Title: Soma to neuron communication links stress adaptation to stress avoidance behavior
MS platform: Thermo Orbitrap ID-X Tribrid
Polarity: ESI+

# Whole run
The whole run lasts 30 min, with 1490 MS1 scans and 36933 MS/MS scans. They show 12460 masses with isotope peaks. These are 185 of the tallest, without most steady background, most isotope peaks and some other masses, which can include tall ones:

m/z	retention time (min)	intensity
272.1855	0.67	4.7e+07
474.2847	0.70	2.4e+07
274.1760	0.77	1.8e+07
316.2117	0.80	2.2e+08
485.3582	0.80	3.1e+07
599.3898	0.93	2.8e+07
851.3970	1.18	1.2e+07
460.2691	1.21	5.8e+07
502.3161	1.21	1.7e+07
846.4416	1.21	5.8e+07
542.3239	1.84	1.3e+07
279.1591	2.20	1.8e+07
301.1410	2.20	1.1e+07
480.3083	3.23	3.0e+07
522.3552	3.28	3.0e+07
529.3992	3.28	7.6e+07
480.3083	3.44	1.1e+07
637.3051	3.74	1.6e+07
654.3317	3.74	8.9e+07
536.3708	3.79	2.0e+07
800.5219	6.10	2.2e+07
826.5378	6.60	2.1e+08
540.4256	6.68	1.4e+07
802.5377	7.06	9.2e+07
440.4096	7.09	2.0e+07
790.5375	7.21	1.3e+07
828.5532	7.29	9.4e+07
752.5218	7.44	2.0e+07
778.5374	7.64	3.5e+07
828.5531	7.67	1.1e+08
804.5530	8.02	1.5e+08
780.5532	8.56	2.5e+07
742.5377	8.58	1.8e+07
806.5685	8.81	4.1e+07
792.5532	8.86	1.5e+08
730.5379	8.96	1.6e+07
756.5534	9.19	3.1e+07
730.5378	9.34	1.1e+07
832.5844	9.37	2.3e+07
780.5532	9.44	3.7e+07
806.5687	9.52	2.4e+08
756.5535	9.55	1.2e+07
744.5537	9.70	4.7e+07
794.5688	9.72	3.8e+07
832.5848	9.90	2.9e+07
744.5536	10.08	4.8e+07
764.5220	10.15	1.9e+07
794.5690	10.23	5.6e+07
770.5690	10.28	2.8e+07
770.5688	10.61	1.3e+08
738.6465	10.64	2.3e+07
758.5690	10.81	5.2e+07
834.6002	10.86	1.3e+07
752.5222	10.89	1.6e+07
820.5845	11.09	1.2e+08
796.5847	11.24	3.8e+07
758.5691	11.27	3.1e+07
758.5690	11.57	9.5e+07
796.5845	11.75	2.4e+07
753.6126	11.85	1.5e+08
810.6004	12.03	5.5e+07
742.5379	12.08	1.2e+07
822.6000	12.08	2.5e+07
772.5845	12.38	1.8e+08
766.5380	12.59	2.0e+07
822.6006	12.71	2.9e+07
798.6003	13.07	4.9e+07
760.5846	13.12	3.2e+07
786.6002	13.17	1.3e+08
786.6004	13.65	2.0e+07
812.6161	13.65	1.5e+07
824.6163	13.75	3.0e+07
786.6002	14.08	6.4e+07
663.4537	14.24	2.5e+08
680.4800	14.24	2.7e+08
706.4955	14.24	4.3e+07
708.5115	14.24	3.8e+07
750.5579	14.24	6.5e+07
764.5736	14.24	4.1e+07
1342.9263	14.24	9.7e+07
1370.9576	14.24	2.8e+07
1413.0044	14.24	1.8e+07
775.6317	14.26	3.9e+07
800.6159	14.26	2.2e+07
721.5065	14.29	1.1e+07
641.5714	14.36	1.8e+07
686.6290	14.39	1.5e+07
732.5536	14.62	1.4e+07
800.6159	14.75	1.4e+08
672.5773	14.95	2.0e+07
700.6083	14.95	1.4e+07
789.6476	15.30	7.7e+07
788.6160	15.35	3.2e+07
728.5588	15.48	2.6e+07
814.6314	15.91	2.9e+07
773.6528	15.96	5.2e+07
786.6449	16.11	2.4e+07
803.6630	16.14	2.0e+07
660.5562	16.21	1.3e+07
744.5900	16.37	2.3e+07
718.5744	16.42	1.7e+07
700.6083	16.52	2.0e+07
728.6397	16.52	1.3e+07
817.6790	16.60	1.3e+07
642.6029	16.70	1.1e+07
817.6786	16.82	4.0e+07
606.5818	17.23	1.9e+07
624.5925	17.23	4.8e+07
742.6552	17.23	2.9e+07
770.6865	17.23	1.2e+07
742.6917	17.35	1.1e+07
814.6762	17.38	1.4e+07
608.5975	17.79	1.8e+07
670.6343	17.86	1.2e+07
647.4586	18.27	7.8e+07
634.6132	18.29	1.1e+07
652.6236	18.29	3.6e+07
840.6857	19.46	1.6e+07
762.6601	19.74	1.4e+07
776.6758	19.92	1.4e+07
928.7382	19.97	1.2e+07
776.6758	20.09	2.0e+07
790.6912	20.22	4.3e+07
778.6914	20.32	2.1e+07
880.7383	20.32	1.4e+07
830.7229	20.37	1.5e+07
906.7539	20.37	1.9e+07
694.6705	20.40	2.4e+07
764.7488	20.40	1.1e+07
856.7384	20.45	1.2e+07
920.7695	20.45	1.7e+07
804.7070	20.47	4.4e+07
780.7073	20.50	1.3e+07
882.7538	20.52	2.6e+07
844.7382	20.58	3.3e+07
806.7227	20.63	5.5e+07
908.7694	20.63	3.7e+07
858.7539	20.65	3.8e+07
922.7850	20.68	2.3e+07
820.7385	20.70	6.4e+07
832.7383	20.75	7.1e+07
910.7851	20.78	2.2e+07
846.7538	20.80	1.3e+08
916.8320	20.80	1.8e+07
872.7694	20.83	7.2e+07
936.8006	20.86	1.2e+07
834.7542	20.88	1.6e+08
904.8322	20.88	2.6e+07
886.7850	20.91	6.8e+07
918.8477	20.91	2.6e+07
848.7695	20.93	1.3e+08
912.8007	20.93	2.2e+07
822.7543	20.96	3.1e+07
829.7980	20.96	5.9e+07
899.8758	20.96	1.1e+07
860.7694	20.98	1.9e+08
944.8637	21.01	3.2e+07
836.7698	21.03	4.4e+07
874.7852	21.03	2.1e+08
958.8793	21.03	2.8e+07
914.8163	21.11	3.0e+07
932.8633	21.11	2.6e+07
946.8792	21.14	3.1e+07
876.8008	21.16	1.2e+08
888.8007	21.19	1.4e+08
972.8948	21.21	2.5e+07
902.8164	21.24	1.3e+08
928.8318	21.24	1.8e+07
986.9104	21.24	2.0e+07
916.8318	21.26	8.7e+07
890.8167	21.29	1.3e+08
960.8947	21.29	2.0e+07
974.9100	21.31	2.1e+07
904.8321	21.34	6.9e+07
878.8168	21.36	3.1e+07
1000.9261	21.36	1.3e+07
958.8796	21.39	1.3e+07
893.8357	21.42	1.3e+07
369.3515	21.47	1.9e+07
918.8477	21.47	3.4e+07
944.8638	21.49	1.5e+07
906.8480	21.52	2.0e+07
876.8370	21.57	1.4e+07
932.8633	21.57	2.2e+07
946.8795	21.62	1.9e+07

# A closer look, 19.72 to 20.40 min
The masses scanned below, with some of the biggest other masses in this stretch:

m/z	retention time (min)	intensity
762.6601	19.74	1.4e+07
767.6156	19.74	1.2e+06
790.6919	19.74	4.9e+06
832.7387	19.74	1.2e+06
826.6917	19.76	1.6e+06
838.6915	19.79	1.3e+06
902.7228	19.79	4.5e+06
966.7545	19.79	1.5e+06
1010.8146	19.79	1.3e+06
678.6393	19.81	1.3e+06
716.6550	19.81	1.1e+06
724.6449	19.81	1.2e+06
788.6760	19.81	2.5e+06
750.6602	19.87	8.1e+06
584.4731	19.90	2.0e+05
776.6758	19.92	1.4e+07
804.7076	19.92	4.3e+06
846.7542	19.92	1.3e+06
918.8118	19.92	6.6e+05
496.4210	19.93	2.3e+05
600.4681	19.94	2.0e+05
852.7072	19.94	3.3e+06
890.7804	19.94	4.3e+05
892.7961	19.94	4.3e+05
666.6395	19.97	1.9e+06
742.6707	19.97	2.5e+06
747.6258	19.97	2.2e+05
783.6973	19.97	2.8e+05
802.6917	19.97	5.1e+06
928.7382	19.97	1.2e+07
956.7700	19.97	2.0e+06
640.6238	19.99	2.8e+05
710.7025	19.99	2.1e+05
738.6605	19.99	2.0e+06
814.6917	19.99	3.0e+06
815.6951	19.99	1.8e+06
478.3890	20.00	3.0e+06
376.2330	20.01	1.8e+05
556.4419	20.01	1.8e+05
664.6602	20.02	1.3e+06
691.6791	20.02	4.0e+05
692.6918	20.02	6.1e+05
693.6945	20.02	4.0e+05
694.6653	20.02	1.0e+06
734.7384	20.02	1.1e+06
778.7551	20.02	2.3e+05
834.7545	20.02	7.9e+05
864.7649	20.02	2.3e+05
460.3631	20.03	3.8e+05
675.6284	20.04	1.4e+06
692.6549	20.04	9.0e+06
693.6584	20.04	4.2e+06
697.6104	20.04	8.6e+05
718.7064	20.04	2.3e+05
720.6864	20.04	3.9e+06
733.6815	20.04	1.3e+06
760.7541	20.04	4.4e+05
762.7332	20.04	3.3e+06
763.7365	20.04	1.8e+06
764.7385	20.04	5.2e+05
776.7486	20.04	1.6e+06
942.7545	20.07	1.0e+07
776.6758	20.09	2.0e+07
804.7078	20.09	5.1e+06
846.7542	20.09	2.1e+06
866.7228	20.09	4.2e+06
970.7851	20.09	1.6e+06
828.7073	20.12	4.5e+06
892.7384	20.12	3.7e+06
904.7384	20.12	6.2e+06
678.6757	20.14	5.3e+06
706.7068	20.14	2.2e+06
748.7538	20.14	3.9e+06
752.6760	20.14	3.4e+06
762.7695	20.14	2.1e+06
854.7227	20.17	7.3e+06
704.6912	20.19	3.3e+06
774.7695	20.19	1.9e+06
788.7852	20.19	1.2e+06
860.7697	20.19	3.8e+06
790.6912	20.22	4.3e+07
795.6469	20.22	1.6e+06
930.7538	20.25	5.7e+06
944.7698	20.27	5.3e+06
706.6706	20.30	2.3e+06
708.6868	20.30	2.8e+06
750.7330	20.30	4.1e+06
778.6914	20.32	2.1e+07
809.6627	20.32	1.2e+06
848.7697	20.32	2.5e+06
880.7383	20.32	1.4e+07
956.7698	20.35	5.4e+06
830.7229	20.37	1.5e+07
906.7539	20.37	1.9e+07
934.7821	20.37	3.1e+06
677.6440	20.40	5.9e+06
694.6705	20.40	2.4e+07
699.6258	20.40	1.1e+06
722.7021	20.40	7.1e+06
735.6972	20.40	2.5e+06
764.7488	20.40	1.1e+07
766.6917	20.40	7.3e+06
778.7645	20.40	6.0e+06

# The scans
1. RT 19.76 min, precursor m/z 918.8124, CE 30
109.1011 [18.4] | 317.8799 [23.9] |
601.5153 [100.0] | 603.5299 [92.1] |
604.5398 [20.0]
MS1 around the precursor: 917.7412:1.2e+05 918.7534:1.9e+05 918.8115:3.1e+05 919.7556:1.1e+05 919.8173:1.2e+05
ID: Ion formula C57H108NO7+; adduct and structure open.

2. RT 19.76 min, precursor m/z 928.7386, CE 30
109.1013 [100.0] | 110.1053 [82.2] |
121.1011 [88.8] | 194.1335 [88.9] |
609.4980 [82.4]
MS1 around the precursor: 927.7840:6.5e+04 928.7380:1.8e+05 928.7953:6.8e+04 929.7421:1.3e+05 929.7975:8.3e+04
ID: Ion formula C60H98NO6+; adduct and structure open. A better scan would help confirm this.

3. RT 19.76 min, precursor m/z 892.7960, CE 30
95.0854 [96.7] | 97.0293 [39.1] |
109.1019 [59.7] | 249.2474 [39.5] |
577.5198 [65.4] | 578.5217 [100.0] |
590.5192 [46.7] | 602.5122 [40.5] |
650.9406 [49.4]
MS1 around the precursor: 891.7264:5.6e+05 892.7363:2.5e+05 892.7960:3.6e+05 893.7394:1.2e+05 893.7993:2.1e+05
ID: Ion formula probably C55H106NO7+. A better scan would help confirm this.

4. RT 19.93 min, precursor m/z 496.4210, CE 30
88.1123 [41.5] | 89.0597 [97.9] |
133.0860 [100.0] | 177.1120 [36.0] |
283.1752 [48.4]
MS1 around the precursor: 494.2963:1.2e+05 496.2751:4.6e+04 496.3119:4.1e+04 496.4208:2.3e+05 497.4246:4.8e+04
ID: Ion formula C26H58NO7+; adduct and structure open. Likely class: Organooxygen compounds.
Assigned peaks: 283.1752 = C12H27O7+

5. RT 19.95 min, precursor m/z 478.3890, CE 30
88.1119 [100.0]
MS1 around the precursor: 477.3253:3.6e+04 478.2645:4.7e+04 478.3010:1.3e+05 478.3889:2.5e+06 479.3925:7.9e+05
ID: Ion formula C29H52NO4+; adduct and structure open. Likely class: Steroids and steroid derivatives.
Assigned peaks: 88.1119 = C5H14N+

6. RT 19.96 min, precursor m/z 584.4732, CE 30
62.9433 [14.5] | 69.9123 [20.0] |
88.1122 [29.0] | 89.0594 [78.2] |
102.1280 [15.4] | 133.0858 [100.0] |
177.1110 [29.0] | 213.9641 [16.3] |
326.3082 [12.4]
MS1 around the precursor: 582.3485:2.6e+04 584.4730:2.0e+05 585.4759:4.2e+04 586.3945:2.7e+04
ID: Ion formula C30H66NO9+; adduct and structure open. Likely class: Organooxygen compounds.
Assigned peaks: 89.0594 = C4H9O2+ | 133.0858 = C6H13O3+ | 177.1110 = C8H17O4+

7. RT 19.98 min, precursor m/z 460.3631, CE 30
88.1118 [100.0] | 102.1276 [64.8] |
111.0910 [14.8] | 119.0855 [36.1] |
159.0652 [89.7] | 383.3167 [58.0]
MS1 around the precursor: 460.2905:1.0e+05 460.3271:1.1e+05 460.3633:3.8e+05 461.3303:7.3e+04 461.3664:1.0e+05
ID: Ion formula C25H50NO6+; adduct and structure open.
Assigned peaks: 119.0855 = C9H11+ | 159.0652 = C7H11O4+

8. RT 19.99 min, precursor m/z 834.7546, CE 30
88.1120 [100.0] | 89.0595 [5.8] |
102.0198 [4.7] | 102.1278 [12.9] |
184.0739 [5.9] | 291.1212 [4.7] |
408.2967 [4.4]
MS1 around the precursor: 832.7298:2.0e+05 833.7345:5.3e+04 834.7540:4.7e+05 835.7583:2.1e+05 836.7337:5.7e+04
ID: Ion formula C52H100NO6+; adduct and structure open. Likely class: Glycerolipids.

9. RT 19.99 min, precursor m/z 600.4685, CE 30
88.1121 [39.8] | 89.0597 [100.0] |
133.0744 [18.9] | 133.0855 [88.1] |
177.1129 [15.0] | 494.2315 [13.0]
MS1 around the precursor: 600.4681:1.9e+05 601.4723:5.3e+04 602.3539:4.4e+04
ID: Ion formula C30H66NO10+; adduct and structure open. Likely class: Organooxygen compounds.
Assigned peaks: 89.0597 = C4H9O2+ | 133.0855 = C6H13O3+

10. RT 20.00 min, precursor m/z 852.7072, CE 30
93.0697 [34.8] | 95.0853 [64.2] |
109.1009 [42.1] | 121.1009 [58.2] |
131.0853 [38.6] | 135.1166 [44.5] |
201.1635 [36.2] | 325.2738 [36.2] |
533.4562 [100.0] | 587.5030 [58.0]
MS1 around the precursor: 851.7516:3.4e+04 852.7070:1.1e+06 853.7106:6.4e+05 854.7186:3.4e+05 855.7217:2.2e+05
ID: Level 3: TG 51:7 | C54H90O6 | [M+NH4]+. Sum composition; the individual chains are not resolved.
Assigned peaks: 93.0697 = C7H9+ | 95.0853 = C7H11+ | 109.1009 = C8H13+ | 121.1009 = C9H13+ | 131.0853 = C10H11+ | 135.1166 = C10H15+ | 201.1635 = C15H21+ | 325.2738 = C20H37O3+ | 533.4562 = C34H61O4+ | 587.5030 = C38H67O4+

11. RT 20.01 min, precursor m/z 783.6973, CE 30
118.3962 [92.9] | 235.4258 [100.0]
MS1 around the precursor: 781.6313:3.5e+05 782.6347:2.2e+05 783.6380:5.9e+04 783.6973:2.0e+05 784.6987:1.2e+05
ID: Ion formula probably C50H91N2O4+. This ion alone may not settle the call.

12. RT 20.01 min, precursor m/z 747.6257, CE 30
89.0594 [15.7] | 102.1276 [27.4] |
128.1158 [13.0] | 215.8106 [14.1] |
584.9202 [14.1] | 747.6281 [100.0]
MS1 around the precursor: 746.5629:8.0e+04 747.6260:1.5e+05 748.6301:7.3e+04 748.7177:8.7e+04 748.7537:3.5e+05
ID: Ion formula probably C48H84NaO4+. This ion alone may not settle the call.

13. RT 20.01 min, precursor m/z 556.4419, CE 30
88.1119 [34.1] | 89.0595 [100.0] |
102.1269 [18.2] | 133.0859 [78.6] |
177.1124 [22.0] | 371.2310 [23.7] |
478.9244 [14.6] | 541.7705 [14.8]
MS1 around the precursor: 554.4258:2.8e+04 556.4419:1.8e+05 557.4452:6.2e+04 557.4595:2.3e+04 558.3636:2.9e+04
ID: Ion formula C28H62NO9+; adduct and structure open. Likely class: Organooxygen compounds.
Assigned peaks: 89.0595 = C4H9O2+ | 133.0859 = C6H13O3+ | 177.1124 = C8H17O4+

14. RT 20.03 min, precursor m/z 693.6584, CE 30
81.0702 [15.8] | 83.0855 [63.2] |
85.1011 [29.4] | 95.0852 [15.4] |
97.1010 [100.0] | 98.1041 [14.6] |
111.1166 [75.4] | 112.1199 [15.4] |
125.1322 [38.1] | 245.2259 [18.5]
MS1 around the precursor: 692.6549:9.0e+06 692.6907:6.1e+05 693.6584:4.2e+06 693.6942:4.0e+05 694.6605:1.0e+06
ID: Ion formula probably C44H86NO4+. The selected precursor is its M+1 isotope peak.

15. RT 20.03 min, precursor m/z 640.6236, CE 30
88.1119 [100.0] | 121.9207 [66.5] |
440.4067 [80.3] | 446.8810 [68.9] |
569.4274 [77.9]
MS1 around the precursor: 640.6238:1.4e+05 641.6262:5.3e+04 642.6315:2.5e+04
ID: Ion formula C40H82NO4+; adduct and structure open. Some main peaks are unassigned, so the spectrum may be mixed.

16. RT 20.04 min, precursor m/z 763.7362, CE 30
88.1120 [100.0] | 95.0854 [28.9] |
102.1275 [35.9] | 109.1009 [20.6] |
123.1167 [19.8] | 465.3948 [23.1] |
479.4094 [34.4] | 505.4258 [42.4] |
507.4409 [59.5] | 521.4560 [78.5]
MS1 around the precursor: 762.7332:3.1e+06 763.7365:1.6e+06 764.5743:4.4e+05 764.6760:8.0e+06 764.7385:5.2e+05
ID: By mass alone: 123.1167 C9H15+, 109.1009 C8H13+, 102.1275 C6H16N+, 95.0854 C7H11+, 88.1120 C5H14N+. No formula scored well. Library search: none.

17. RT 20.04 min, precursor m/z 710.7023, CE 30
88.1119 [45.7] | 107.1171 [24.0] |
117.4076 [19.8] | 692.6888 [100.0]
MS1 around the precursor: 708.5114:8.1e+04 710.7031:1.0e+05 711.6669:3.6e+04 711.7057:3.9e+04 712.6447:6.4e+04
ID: A weak lead: Cer 45:0;O3, C45H91NO4, [M+H]+.
Assigned peaks: 88.1119 = C5H14N+ | 692.6888 = C45H90NO3+ loss of H2O

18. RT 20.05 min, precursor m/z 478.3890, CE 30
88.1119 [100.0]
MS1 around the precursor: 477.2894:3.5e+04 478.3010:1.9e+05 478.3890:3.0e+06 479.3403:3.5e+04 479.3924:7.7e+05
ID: Ion formula C29H52NO4+; adduct and structure open.
Assigned peaks: 88.1119 = C5H14N+

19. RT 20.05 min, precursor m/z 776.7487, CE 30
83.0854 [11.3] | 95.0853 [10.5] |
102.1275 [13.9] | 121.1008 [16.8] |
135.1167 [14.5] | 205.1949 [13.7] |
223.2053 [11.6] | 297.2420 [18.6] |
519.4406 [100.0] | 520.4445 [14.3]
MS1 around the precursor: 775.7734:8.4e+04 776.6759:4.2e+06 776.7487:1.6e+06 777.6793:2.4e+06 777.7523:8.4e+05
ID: By mass alone: 135.1167 C10H15+, 121.1008 C9H13+, 102.1275 C6H16N+, 95.0853 C7H11+, 83.0854 C6H11+. No formula scored well. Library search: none. The spectrum may be mixed.

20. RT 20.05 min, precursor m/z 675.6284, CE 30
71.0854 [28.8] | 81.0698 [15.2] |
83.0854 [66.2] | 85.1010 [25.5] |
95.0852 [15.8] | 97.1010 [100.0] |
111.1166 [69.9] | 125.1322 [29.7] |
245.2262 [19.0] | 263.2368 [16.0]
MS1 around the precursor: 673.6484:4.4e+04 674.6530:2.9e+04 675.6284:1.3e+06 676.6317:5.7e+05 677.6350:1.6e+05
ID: Ion formula probably C44H83O4+.
Assigned peaks: 71.0854 = C5H11+ | 81.0698 = C6H9+ | 83.0854 = C6H11+ | 85.1010 = C6H13+ | 95.0852 = C7H11+ | 97.1010 = C7H13+ | 111.1166 = C8H15+ | 125.1322 = C9H17+ | 245.2262 = C18H29+ | 263.2368 = C18H31O+

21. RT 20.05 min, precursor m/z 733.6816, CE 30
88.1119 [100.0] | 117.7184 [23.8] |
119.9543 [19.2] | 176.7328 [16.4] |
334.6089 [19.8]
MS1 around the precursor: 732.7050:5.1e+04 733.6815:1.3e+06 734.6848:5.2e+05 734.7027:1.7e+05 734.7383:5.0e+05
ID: Ion formula probably C46H89N2O4+. This ion alone may not settle the call.
Assigned peaks: 88.1119 = C5H14N+

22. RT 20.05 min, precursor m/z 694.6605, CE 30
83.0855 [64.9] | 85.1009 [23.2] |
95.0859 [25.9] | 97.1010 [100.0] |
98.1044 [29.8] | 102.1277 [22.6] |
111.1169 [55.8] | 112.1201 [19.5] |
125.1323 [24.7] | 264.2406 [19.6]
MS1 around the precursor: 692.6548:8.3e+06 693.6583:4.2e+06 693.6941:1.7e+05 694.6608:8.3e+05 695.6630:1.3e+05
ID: By mass alone: 125.1323 C9H17+, 111.1169 C8H15+, 102.1277 C6H16N+, 97.1010 C7H13+, 85.1009 C6H13+, 83.0855 C6H11+. Tentative formulas, best first: C46H84N3O+ 0.25. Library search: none.

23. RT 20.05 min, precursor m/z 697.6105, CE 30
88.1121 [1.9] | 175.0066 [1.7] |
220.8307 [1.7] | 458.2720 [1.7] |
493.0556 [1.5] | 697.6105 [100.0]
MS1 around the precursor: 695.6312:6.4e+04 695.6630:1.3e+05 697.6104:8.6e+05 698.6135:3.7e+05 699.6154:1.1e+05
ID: Comes out with scan 20, and the two masses fit one molecule, C44H82O4, as [M+H]+ there and [M+Na]+ here. The ion is then C44H82NaO4+.

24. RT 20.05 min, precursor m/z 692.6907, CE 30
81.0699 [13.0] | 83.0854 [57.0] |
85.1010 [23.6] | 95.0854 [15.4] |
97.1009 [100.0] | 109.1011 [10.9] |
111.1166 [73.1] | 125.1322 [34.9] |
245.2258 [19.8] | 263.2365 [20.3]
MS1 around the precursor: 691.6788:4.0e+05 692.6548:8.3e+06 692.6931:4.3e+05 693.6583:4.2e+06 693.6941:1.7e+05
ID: Ion C45H90NO3+, likely [M+NH4]+ of C45H86O3; structure open. The spectrum may be mixed.
Assigned peaks: 81.0699 = C6H9+ | 83.0854 = C6H11+ | 85.1010 = C6H13+ | 95.0854 = C7H11+ | 97.1009 = C7H13+ | 109.1011 = C8H13+ | 111.1166 = C8H15+ | 125.1322 = C9H17+ | 245.2258 = C18H29+ | 263.2365 = C18H31O+

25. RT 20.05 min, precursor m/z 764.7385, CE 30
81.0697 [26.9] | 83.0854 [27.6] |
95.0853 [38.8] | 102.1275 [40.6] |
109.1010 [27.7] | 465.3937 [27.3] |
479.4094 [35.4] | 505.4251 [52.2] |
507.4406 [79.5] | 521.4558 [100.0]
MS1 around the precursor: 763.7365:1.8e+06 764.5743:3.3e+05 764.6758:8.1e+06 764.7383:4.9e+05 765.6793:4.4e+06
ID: By mass alone: 109.1010 C8H13+, 102.1275 C6H16N+, 95.0853 C7H11+, 83.0854 C6H11+, 81.0697 C6H9+. No formula scored well. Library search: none. The spectrum may be mixed.

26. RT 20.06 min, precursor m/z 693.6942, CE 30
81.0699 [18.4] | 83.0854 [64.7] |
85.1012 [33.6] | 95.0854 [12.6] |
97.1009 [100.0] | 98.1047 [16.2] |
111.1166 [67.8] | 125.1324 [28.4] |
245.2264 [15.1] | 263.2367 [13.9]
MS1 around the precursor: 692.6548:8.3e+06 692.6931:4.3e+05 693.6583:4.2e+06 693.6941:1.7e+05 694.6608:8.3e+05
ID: Ion C45H90NO3+, likely [M+NH4]+ of C45H86O3; structure open. The selected precursor is its M+1 isotope peak. The spectrum may be mixed.

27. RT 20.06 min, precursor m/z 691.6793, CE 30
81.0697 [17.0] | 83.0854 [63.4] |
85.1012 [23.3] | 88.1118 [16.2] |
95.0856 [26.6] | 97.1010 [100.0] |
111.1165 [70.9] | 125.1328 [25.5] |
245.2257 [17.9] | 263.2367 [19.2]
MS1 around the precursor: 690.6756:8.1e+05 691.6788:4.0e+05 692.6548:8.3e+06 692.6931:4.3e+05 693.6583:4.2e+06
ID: By mass alone: 111.1165 C8H15+, 97.1010 C7H13+, 95.0856 C7H11+, 88.1118 C5H14N+, 85.1012 C6H13+, 83.0854 C6H11+, 81.0697 C6H9+. No formula scored well. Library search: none.

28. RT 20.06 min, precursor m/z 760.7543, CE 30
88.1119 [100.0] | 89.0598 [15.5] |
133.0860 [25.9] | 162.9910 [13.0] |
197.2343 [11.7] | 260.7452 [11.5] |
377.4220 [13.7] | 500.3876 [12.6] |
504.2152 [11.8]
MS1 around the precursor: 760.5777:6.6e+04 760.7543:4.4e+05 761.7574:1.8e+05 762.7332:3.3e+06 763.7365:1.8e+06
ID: By mass alone: 133.0860 C6H13O3+, 89.0598 C4H9O2+, 88.1119 C5H14N+. Often a marker: 133.0860 (polyethylene glycol unit), 89.0598 (polyethylene glycol unit); isomers are possible. No formula scored well. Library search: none.

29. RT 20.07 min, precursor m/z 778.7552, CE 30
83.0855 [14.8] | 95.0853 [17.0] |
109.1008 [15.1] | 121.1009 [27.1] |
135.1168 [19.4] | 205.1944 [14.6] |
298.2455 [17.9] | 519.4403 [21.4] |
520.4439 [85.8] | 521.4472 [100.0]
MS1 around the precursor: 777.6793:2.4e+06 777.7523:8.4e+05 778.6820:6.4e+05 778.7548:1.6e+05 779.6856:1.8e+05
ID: By mass alone: 135.1168 C10H15+, 121.1009 C9H13+, 109.1008 C8H13+, 95.0853 C7H11+, 83.0855 C6H11+. No formula scored well. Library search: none. The spectrum may be mixed.

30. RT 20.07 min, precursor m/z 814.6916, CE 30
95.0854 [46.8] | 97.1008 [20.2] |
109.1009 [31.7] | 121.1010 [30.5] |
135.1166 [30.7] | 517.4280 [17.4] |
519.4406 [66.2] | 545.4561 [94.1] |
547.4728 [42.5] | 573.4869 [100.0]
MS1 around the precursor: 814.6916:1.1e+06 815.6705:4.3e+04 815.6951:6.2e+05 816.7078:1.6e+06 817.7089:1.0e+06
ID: Ion formula probably C51H92NO6+.
Assigned peaks: 95.0854 = C7H11+ | 97.1008 = C7H13+ | 109.1009 = C8H13+ | 121.1010 = C9H13+ | 135.1166 = C10H15+ | 519.4406 = C33H59O4+ | 545.4561 = C35H61O4+ | 547.4728 = C35H63O4+ | 573.4869 = C37H65O4+

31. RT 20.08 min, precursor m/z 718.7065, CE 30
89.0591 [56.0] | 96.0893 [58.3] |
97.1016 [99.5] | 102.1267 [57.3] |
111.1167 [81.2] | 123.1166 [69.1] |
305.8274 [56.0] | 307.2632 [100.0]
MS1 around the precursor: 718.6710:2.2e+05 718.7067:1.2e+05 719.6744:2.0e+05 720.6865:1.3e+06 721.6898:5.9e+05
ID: Ion formula probably C47H92NO3+. This ion alone may not settle the call. The spectrum may be mixed.
Assigned peaks: 97.1016 = C7H13+ | 102.1267 = C6H16N+ | 111.1167 = C8H15+ | 123.1166 = C9H15+ | 307.2632 = C20H35O2+

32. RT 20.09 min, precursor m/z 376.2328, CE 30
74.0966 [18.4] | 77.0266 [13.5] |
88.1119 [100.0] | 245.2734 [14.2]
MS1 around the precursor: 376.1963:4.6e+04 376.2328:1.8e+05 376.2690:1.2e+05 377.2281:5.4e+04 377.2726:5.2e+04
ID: Ion formula probably C18H34NO7+. A better scan would help confirm this. The spectrum may be mixed.
Assigned peaks: 74.0966 = C4H12N+ | 77.0266 = C5H3N+• | 88.1119 = C5H14N+

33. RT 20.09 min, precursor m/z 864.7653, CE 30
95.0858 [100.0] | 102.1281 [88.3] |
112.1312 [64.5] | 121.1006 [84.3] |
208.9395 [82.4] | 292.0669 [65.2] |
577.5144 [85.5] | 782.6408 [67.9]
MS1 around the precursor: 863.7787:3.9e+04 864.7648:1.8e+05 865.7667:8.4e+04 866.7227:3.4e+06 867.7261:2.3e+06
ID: Ion formula C53H102NO7+; adduct and structure open. A better scan would help confirm this.

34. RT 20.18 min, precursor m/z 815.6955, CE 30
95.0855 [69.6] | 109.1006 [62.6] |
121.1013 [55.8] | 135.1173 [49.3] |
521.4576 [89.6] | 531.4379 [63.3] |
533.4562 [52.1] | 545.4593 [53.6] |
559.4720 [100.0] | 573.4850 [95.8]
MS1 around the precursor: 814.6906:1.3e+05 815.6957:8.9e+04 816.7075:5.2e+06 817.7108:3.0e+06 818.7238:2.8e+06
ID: Ion formula probably C51H92NO6+. The selected precursor is its M+1 isotope peak.

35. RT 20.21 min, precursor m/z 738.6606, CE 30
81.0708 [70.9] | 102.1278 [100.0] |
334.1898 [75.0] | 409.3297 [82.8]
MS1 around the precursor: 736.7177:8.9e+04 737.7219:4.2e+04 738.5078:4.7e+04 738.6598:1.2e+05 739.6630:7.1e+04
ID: Ion formula probably C45H88NO6+.
Assigned peaks: 102.1278 = C6H16N+ | 409.3297 = C25H45O4+

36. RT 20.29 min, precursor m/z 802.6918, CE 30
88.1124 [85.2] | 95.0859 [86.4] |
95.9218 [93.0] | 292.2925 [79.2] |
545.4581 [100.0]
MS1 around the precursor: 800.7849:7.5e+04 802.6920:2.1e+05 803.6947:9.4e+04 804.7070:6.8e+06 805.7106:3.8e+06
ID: Ion formula probably C50H92NO6+.

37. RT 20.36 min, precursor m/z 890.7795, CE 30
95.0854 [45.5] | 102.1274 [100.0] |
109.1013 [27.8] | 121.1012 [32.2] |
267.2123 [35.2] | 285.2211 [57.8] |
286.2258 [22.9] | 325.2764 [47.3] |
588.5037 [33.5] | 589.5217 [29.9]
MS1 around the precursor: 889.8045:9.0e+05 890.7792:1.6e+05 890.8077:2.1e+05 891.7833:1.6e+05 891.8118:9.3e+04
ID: Ion formula C55H104NO7+; adduct and structure open. Likely class: Glycerolipids. A better scan would help confirm this. The spectrum may be mixed.
Assigned peaks: 95.0854 = C7H11+ | 109.1013 = C8H13+ | 121.1012 = C9H13+ | 285.2211 = C20H29O+ | 325.2764 = C23H35N+•

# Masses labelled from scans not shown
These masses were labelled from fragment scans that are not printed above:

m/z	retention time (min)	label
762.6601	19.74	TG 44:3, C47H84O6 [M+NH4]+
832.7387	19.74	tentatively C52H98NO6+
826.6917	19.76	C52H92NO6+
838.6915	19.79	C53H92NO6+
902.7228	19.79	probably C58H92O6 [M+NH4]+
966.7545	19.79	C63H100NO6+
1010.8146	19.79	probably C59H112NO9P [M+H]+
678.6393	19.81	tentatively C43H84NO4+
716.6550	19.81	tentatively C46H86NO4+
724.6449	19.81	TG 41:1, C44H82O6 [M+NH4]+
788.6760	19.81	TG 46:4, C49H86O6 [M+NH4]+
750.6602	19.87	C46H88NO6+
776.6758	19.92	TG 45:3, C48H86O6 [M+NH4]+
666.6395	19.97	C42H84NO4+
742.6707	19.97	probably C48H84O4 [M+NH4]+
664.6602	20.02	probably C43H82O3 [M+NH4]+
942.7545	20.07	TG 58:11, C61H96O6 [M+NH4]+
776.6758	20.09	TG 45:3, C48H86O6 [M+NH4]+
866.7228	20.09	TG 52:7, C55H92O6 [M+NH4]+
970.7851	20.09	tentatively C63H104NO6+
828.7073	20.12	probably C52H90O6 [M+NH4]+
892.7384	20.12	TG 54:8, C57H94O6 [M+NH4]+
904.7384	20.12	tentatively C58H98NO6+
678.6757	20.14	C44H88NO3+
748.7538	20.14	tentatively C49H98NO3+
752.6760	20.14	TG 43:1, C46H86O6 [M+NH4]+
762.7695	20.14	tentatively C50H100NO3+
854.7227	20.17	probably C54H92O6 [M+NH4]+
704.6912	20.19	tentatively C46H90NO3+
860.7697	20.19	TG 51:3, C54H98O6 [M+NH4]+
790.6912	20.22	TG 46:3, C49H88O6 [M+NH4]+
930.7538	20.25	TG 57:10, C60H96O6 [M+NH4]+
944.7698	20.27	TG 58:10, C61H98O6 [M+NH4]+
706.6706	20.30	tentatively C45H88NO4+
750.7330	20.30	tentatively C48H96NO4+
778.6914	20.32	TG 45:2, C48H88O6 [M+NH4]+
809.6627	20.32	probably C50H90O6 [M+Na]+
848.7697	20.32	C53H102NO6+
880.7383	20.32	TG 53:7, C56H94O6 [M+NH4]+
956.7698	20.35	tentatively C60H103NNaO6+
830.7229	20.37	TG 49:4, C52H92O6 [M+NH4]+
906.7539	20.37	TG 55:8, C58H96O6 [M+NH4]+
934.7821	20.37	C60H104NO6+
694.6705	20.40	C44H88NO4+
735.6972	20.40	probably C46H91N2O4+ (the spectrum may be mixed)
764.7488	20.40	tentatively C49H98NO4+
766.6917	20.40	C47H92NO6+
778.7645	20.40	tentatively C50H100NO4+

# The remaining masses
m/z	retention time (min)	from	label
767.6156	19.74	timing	probably [M+Na]+ of the molecule that gives 762.6601 (TG 44:3)
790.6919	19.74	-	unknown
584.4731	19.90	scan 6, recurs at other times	C30H66NO9+ (perhaps background, or a peak's tail)
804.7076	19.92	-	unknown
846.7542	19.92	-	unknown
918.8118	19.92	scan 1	probably C57H108NO7+
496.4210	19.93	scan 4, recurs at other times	C26H58NO7+ (perhaps background, or a peak's tail)
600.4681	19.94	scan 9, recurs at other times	C30H66NO10+ (perhaps background, or a peak's tail)
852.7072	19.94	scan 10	TG 51:7, C54H90O6 [M+NH4]+
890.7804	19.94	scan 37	probably C55H104NO7+ (the spectrum may be mixed)
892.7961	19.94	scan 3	tentatively C55H106NO7+
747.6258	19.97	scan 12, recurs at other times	tentatively C48H84NaO4+ (perhaps background, or a peak's tail)
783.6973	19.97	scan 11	tentatively C50H91N2O4+
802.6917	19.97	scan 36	tentatively C50H92NO6+
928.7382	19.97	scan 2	probably C60H98NO6+
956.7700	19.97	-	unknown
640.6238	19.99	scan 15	probably C40H82NO4+ (the spectrum may be mixed)
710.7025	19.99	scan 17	tentatively Cer 45:0;O3, C45H91NO4 [M+H]+
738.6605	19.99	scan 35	tentatively C45H88NO6+
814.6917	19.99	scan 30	tentatively C51H92NO6+
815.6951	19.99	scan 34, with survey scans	probably an isotope peak of 814.6917
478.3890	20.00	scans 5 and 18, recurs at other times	C29H52NO4+ (perhaps background, or a peak's tail)
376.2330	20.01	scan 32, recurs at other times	tentatively C18H34NO7+ (the spectrum may be mixed) (perhaps background, or a peak's tail)
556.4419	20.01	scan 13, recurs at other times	C28H62NO9+ (perhaps background, or a peak's tail)
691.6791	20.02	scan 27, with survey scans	probably an isotope peak of 690.6757
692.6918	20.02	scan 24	probably C45H86O3 [M+NH4]+ (the spectrum may be mixed)
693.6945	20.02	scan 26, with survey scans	probably an isotope peak of 692.6918
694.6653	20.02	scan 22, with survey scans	probably an isotope peak of 692.6549
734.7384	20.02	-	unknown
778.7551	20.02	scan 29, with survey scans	probably an isotope peak of 776.7486
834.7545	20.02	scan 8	C52H100NO6+
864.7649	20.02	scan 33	probably C53H102NO7+
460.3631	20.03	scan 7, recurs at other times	C25H50NO6+ (perhaps background, or a peak's tail)
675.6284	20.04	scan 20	tentatively C44H83O4+, which with 697.6104 and 692.6549 fits [M+H]+ of C44H82O4
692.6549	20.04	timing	probably [M+NH4]+ of the molecule that gives 675.6284 (tentatively C44H82O4)
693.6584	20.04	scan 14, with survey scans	probably an isotope peak of 692.6549
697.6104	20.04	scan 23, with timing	probably [M+Na]+ of the molecule that gives 675.6284 (tentatively C44H82O4)
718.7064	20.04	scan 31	tentatively C47H92NO3+ (the spectrum may be mixed)
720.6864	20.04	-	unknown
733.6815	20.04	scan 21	tentatively C46H89N2O4+
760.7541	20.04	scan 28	unknown
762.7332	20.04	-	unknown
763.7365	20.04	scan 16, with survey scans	probably an isotope peak of 762.7332
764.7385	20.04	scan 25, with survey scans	probably an isotope peak of 762.7332
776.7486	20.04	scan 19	unknown
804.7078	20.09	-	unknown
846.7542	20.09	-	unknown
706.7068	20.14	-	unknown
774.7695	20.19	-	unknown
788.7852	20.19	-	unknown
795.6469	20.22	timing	probably [M+Na]+ of the molecule that gives 790.6912 (TG 46:3)
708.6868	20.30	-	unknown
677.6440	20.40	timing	probably [M+H]+ of the molecule that gives 694.6705 (C44H84O4)
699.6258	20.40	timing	probably [M+Na]+ of the molecule that gives 694.6705 (C44H84O4)
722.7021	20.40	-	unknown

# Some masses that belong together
- At 19.74 min, 2 masses probably come from one molecule, TG 44:3 (C47H84O6): 762.6601 [M+NH4]+ and 767.6156 [M+Na]+.
- At 20.04 min, 3 masses probably come from one molecule, C44H82O4: 675.6284 [M+H]+, 697.6104 [M+Na]+ and 692.6549 [M+NH4]+.
- At 20.22 min, 2 masses probably come from one molecule, TG 46:3 (C49H88O6): 790.6912 [M+NH4]+ and 795.6469 [M+Na]+.
- At 20.40 min, 3 masses probably come from one molecule, C44H84O4: 694.6705 [M+NH4]+, 677.6440 [M+H]+ and 699.6258 [M+Na]+.